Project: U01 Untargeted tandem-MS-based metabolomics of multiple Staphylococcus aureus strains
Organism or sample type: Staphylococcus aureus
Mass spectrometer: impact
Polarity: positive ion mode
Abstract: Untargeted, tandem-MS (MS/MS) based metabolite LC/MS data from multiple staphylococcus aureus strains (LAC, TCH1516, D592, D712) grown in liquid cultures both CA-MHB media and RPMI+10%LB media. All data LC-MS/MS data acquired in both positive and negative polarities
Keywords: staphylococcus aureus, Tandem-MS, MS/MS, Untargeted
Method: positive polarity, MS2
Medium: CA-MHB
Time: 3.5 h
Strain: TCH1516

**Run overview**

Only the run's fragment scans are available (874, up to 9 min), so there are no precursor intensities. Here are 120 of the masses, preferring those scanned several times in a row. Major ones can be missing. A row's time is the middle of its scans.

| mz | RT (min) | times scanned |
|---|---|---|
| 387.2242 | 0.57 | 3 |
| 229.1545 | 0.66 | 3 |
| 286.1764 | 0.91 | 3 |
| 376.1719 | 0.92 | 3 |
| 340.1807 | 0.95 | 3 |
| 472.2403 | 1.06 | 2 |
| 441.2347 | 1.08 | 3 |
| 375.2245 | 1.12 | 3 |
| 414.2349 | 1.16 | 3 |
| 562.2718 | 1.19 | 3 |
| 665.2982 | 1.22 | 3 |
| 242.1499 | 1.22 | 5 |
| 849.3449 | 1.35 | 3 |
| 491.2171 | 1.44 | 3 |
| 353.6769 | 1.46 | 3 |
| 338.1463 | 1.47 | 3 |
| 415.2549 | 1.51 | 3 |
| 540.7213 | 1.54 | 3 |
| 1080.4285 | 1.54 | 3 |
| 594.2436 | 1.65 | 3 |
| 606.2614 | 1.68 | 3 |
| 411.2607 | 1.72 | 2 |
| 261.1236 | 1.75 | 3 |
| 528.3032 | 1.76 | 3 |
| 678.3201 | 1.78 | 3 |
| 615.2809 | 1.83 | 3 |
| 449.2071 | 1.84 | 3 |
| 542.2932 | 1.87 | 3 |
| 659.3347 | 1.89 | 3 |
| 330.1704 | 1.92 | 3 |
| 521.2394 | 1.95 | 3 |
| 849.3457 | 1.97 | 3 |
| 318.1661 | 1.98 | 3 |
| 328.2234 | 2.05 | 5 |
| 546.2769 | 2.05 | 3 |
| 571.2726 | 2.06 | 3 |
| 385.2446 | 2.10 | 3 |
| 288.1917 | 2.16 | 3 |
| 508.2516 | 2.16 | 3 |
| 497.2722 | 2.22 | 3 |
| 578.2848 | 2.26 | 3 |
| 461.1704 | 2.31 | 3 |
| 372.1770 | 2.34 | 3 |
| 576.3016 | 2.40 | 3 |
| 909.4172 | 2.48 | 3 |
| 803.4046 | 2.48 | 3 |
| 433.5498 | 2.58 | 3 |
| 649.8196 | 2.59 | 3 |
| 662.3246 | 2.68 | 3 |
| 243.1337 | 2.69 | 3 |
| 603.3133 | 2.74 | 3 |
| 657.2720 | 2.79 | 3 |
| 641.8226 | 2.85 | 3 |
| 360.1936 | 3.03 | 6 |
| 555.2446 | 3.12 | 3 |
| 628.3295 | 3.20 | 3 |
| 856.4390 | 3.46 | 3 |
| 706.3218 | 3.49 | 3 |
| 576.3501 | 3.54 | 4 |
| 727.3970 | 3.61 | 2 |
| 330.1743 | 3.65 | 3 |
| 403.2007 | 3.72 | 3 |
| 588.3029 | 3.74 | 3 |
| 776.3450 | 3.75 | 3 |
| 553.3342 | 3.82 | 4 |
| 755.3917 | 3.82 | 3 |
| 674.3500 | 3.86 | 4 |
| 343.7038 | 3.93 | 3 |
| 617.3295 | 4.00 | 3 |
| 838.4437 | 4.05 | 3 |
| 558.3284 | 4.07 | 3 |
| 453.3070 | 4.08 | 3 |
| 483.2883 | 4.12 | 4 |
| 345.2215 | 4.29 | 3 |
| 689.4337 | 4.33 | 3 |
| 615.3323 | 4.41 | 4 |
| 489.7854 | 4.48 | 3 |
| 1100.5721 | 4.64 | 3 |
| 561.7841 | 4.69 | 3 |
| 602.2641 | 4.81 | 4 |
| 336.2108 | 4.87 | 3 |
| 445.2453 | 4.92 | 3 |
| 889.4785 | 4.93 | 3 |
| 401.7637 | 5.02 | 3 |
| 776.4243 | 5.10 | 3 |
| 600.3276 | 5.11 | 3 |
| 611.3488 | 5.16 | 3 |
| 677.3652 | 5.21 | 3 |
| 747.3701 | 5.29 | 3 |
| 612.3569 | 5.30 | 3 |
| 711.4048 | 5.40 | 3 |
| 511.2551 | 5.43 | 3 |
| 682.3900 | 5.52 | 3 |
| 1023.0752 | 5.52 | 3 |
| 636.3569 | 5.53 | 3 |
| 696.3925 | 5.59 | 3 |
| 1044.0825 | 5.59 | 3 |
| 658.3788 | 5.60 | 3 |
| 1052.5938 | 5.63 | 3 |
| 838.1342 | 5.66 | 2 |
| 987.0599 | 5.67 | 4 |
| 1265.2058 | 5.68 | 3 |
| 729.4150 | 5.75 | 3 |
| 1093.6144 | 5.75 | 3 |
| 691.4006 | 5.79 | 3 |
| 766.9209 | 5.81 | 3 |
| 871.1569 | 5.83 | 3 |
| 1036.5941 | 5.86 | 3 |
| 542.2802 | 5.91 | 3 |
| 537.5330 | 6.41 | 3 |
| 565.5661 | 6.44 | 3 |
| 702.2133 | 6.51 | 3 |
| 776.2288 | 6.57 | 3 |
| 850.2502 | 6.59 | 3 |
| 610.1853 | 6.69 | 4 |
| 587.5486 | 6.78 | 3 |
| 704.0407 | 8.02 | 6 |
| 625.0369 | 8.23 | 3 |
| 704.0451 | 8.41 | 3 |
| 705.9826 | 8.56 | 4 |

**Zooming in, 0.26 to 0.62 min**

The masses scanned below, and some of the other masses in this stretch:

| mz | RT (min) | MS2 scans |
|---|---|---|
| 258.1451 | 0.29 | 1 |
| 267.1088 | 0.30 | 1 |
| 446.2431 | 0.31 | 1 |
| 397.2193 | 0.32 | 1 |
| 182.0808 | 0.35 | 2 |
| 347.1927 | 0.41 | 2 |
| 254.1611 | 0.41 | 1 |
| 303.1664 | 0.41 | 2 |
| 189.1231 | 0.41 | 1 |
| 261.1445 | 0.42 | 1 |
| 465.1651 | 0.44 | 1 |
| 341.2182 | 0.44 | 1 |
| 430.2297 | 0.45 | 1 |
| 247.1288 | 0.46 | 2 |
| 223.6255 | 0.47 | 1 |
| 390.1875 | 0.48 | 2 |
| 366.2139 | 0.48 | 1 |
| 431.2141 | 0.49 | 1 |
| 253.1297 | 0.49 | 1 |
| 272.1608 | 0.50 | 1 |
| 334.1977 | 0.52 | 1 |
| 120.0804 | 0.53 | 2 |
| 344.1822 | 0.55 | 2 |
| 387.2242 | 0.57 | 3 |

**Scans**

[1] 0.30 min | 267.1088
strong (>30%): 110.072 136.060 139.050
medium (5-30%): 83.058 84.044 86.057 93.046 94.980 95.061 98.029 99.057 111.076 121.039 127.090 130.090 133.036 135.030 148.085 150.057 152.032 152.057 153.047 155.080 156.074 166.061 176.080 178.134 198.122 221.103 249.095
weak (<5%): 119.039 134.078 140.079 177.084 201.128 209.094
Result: C11H15N4O4+; most likely C11H14N4O4 as [M+H]+. No structure assigned. (p = 0.79).
Peak assignments: 84.044 C4H6NO+; 95.061 C5H7N2+; 110.072 C5H8N3+; 121.039 C6H5N2O+; 135.030 C5H3N4O+; 136.060 C4H10NO4+; 139.050 C6H7N2O2+; 148.085 C8H10N3+; 155.080 C7H11N2O2+; 166.061 C7H8N3O2+; 176.080 C9H10N3O+; 221.103 C10H13N4O2+; 249.095 C11H13N4O3+
Candidates for C11H14N4O4 [M+H]+, with the chance of each: 0.40 O=C1CCC(C(=O)NC(Cc2cnc[nH]2)C(=O)O)N1; 0.04 O=C1CCC(C(=O)NC(Cc2ncc[nH]2)C(=O)O)N1 (in silico); 0.56 not listed

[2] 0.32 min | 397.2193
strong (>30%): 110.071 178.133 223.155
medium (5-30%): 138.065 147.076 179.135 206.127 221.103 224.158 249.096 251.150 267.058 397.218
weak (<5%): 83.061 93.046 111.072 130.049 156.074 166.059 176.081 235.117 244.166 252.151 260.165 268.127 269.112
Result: Tentatively CC(C)CC(NC(=O)C(N)Cc1cnc[nH]1)C(=O)NC(CCC(N)=O)C(=O)O or a related isomer (C17H28N6O5, [M+H]+). (p = 0.52). Class: Polypeptides.
Peak assignments: 110.071 C5H8N3+; 130.049 C5H8NO3+; 138.065 C6H8N3O+; 147.076 C5H11N2O3+; 176.081 C9H10N3O+; 178.133 C10H16N3+; 206.127 C11H16N3O+; 221.103 C10H13N4O2+; 235.117 C11H15N4O2+; 249.096 C11H13N4O3+; 269.112 C12H17N2O5+; 397.218 C17H29N6O5+ precursor
Candidates for C17H28N6O5 [M+H]+, with the chance of each: 0.10 CC(C)CC(NC(=O)C(N)Cc1cnc[nH]1)C(=O)NC(CCC(N)=O)C(=O)O; 0.04 CCC(C)C(NC(=O)C(N)Cc1cnc[nH]1)C(=O)NC(CCC(N)=O)C(=O)O; 0.86 not listed

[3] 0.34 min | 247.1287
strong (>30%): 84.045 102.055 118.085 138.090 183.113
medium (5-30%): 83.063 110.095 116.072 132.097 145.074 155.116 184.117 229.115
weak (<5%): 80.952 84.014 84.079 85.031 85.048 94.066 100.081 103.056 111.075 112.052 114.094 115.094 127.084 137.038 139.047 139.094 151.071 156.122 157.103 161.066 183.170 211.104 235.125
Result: Ion formula C10H19N2O5+; adduct and structure open. (p = 1.00). Class: Carboxylic acids and derivatives.
Peak assignments: 84.045 C4H6NO+; 102.055 C4H8NO2+; 110.095 C7H12N+; 118.085 C5H12NO2+; 138.090 C8H12NO+; 145.074 C9H9N2+; 155.116 C8H15N2O+; 183.113 C9H15N2O2+; 229.115 C10H17N2O4+

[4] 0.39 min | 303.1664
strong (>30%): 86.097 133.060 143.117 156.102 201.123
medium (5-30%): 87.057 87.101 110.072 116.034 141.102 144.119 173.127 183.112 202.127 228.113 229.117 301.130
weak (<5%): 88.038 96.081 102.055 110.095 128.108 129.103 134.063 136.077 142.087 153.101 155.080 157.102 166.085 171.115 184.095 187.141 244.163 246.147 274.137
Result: C12H23N4O5+; most likely C12H22N4O5 as [M+H]+. No structure assigned. This scan alone may not settle the call. (p = 0.90).
Peak assignments: 86.097 C5H12N+; 110.072 C5H8N3+; 116.034 C4H6NO3+; 133.060 C4H9N2O3+; 141.102 C7H13N2O+; 143.117 C7H15N2O+; 156.102 C8H14NO2+; 173.127 C8H17N2O2+; 183.112 C9H15N2O2+; 201.123 C9H17N2O3+; 229.117 C10H17N2O4+

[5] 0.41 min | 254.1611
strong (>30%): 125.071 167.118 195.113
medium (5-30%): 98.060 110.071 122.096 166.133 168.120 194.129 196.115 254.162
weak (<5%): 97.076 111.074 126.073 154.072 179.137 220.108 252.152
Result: Tentatively Verpacamide A, NC(N)=NCCCC1NC(=O)C2CCCN2C1=O or a related isomer (C11H19N5O2, [M+H]+). (p = 0.66). Class: Carboxylic acids and derivatives.
Peak assignments: 98.060 C5H8NO+; 110.071 C5H8N3+; 122.096 C8H12N+; 125.071 C6H9N2O+; 166.133 C9H16N3+; 167.118 C9H15N2O+; 194.129 C10H16N3O+; 195.113 C10H15N2O2+; 254.162 C11H20N5O2+ precursor

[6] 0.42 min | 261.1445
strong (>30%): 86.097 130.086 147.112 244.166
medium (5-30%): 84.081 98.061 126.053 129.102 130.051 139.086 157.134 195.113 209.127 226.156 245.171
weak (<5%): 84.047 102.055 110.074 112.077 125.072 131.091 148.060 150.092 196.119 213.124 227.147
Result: C11H21N2O5+; most likely C11H20N2O5 as [M+H]+. No structure assigned. (p = 0.98). Class: Carboxylic acids and derivatives.
Peak assignments: 84.081 C5H10N+; 86.097 C5H12N+; 98.061 C5H8NO+; 126.053 C6H8NO2+; 129.102 C6H13N2O+; 130.051 C5H8NO3+; 130.086 C6H12NO2+; 139.086 C7H11N2O+; 147.112 C6H15N2O2+; 157.134 C8H17N2O+; 195.113 C10H15N2O2+

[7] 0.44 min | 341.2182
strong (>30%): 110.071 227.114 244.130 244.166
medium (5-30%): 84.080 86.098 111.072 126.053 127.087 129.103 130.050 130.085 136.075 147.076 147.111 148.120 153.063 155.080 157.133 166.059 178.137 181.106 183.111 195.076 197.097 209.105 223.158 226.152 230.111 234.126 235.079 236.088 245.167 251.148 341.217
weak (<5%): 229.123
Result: [M+H]+ of C16H28N4O4; probably prolylprolyllysine, NCCCCC(NC(=O)C1CCCN1C(=O)C1CCCN1)C(=O)O or a near isomer. (p = 0.82).
Peak assignments: 84.080 C5H10N+; 110.071 C5H8N3+; 127.087 C6H11N2O+; 129.103 C6H13N2O+; 130.050 C5H8NO3+; 130.085 C6H12NO2+; 136.075 C8H10NO+; 147.076 C5H11N2O3+; 147.111 C6H15N2O2+; 155.080 C7H11N2O2+; 157.133 C8H17N2O+; 166.059 C7H8N3O2+; 181.106 C8H13N4O+; 183.111 C9H15N2O2+; 195.076 C9H11N2O3+; 209.105 C14H13N2+; 226.152 C11H20N3O2+; 227.114 C9H15N4O3+; 230.111 C9H16N3O4+; 251.148 C12H19N4O2+; 341.217 C16H29N4O4+ precursor
Candidates for C16H28N4O4 [M+H]+, with the chance of each: 0.44 prolylprolyllysine, NCCCCC(NC(=O)C1CCCN1C(=O)C1CCCN1)C(=O)O; 0.56 not listed

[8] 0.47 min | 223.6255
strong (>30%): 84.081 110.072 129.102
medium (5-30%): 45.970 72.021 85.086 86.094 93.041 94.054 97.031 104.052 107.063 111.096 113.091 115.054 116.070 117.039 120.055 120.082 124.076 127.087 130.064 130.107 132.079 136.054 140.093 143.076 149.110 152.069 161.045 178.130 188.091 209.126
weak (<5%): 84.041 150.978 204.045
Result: Not annotated.

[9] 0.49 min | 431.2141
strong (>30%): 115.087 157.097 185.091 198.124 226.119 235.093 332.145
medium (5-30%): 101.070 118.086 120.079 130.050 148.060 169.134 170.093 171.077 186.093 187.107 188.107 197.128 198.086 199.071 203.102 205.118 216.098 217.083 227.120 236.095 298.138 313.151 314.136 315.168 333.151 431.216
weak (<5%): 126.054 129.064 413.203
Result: C18H31N4O8+; most likely C18H30N4O8 as [M+H]+. No structure assigned. (p = 0.85).
Peak assignments: 101.070 C4H9N2O+; 115.087 C5H11N2O+; 118.086 C5H12NO2+; 120.079 C8H10N+; 126.054 C6H8NO2+; 129.064 C5H9N2O2+; 130.050 C5H8NO3+; 148.060 C5H10NO4+; 157.097 C7H13N2O2+; 169.134 C9H17N2O+; 171.077 C7H11N2O3+; 185.091 C8H13N2O3+; 187.107 C8H15N2O3+; 188.107 C12H14NO+; 197.128 C10H17N2O2+; 198.086 C8H12N3O3+; 198.124 C9H16N3O2+; 199.071 C8H11N2O4+; 203.102 C8H15N2O4+; 205.118 C8H17N2O4+; 235.093 C8H15N2O6+; 298.138 C13H20N3O5+; 313.151 C13H21N4O5+; 332.145 C13H22N3O7+; 413.203 C18H29N4O7+; 431.216 C18H31N4O8+ precursor
Candidates for C18H30N4O8 [M+H]+, with the chance of each: 0.13 CC(C)C(N)C(=O)N1CCCC1C(=O)NC(CO)C(=O)NC(CCC(=O)O)C(=O)O (in silico); 0.87 not listed

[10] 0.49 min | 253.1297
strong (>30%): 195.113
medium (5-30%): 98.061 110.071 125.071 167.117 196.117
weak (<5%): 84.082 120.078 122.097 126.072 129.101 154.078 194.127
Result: Tentative composition C11H17N4O3+. The call may need more than this one scan. (p = 0.75).
Peak assignments: 98.061 C5H8NO+; 110.071 C5H8N3+; 125.071 C6H9N2O+; 167.117 C9H15N2O+; 195.113 C10H15N2O2+
Candidates for C11H16N4O3 [M+H]+, with the chance of each: 0.10 Histidylproline, NC(Cc1c[nH]cn1)C(=O)N1CCCC1C(=O)O; 0.03 Pro-His, O=C(O)C(Cc1cnc[nH]1)NC(=O)C1CCCN1; 0.87 not listed

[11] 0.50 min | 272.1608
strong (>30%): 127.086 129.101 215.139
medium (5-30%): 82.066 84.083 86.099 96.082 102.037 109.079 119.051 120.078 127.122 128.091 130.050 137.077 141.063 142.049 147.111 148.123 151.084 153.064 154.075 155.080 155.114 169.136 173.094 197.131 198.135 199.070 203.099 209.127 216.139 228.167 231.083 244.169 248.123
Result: C12H22N3O4+; most likely C12H21N3O4 as [M+H]+. No structure assigned. (p = 0.84).
Peak assignments: 82.066 C5H8N+; 127.086 C6H11N2O+; 127.122 C7H15N2+; 129.101 C6H13N2O+; 130.050 C5H8NO3+; 142.049 C6H8NO3+; 147.111 C6H15N2O2+; 155.080 C7H11N2O2+; 199.070 C8H11N2O4+; 209.127 C11H17N2O2+; 215.139 C10H19N2O3+
Candidates for C12H21N3O4 [M+H]+, with the chance of each: 0.18 Pro-Gly-Val, CC(C)C(NC(=O)CNC(=O)C1CCCN1)C(=O)O; 0.04 Gly-Pro-Val, CC(C)C(NC(=O)C1CCCN1C(=O)CN)C(=O)O; 0.78 not listed

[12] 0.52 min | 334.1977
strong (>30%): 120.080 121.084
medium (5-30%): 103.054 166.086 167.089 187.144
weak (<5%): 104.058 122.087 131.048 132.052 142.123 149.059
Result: C14H28N3O6+; most likely C14H27N3O6 as [M+H]+. No structure assigned. This scan alone may not settle the call. (p = 0.87).
Peak assignments: 103.054 C8H7+; 120.080 C8H10N+; 166.086 C9H12NO2+; 187.144 C9H19N2O2+

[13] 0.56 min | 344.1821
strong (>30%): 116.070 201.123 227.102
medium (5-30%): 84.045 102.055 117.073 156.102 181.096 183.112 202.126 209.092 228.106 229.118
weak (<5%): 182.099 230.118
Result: Tentatively Glu-Val-Pro, CC(C)C(NC(=O)C(N)CCC(=O)O)C(=O)N1CCCC1C(=O)O or a related isomer (C15H25N3O6, [M+H]+). (p = 0.56). Class: Carboxylic acids and derivatives.
Peak assignments: 84.045 C4H6NO+; 102.055 C4H8NO2+; 116.070 C5H10NO2+; 156.102 C8H14NO2+; 181.096 C9H13N2O2+; 183.112 C9H15N2O2+; 201.123 C9H17N2O3+; 209.092 C10H13N2O3+; 227.102 C10H15N2O4+; 229.118 C10H17N2O4+

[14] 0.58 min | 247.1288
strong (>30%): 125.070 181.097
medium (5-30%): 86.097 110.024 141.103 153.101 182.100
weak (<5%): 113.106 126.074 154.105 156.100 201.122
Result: Tentatively aspartylleucine, CC(C)CC(NC(=O)C(N)CC(=O)O)C(=O)O or a related isomer (C10H18N2O5, [M+H]+). (p = 0.56). Class: Carboxylic acids and derivatives.
Peak assignments: 86.097 C5H12N+; 110.024 C5H4NO2+; 125.070 C6H9N2O+; 141.103 C7H13N2O+; 153.101 C8H13N2O+; 156.100 C8H14NO2+; 181.097 C9H13N2O2+

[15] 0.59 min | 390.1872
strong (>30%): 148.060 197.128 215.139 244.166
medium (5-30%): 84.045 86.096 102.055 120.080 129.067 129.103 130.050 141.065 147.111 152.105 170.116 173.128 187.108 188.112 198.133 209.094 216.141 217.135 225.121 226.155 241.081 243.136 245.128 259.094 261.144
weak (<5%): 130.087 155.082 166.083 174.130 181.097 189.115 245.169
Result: Tentatively Glu-Leu-Glu, CC(C)CC(NC(=O)C(N)CCC(=O)O)C(=O)NC(CCC(=O)O)C(=O)O or a related isomer (C16H27N3O8, [M+H]+). (p = 0.50).
Peak assignments: 84.045 C4H6NO+; 86.096 C5H12N+; 102.055 C4H8NO2+; 120.080 C8H10N+; 129.103 C6H13N2O+; 130.050 C5H8NO3+; 141.065 C6H9N2O2+; 147.111 C6H15N2O2+; 148.060 C5H10NO4+; 152.105 C9H14NO+; 170.116 C9H16NO2+; 173.128 C8H17N2O2+; 181.097 C9H13N2O2+; 187.108 C8H15N2O3+; 197.128 C10H17N2O2+; 209.094 C15H13O+; 215.139 C10H19N2O3+; 225.121 C11H17N2O3+; 241.081 C10H13N2O5+; 245.128 C14H17N2O2+; 259.094 C15H15O4+; 261.144 C11H21N2O5+

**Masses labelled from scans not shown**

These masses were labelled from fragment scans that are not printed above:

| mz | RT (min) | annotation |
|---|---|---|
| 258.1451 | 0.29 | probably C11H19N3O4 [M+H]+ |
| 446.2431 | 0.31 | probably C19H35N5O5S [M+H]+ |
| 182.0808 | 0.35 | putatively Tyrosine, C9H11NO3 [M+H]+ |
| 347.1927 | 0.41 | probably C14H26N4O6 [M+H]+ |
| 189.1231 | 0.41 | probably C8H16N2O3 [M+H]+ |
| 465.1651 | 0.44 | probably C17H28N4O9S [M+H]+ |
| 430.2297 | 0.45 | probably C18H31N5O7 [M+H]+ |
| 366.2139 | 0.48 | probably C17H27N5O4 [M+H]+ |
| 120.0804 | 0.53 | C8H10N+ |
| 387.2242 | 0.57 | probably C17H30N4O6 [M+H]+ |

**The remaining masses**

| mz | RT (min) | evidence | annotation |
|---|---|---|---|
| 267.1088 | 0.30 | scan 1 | probably C11H14N4O4 [M+H]+ |
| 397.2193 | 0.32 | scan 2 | tentatively CC(C)CC(NC(=O)C(N)Cc1cnc[nH]1)C(=O)NC(CCC(N)=O)C(=O)O or an isomer, C17H28N6O5 [M+H]+ |
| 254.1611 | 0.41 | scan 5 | tentatively Verpacamide A or an isomer, C11H19N5O2 [M+H]+ |
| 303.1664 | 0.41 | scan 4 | probably C12H22N4O5 [M+H]+ |
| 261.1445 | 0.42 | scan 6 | probably C11H20N2O5 [M+H]+ |
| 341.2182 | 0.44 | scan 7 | likely prolylprolyllysine or an isomer, C16H28N4O4 [M+H]+ |
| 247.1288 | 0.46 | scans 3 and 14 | tentatively aspartylleucine or an isomer, C10H18N2O5 [M+H]+ |
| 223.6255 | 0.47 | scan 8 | unknown |
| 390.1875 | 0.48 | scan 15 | tentatively Glu-Leu-Glu or an isomer, C16H27N3O8 [M+H]+ |
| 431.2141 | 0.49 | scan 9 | probably C18H30N4O8 [M+H]+ |
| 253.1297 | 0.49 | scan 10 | tentatively C11H17N4O3+ |
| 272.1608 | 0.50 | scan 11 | probably C12H21N3O4 [M+H]+ |
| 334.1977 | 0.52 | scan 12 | probably C14H27N3O6 [M+H]+ |
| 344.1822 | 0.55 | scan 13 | tentatively Glu-Val-Pro or an isomer, C15H25N3O6 [M+H]+ |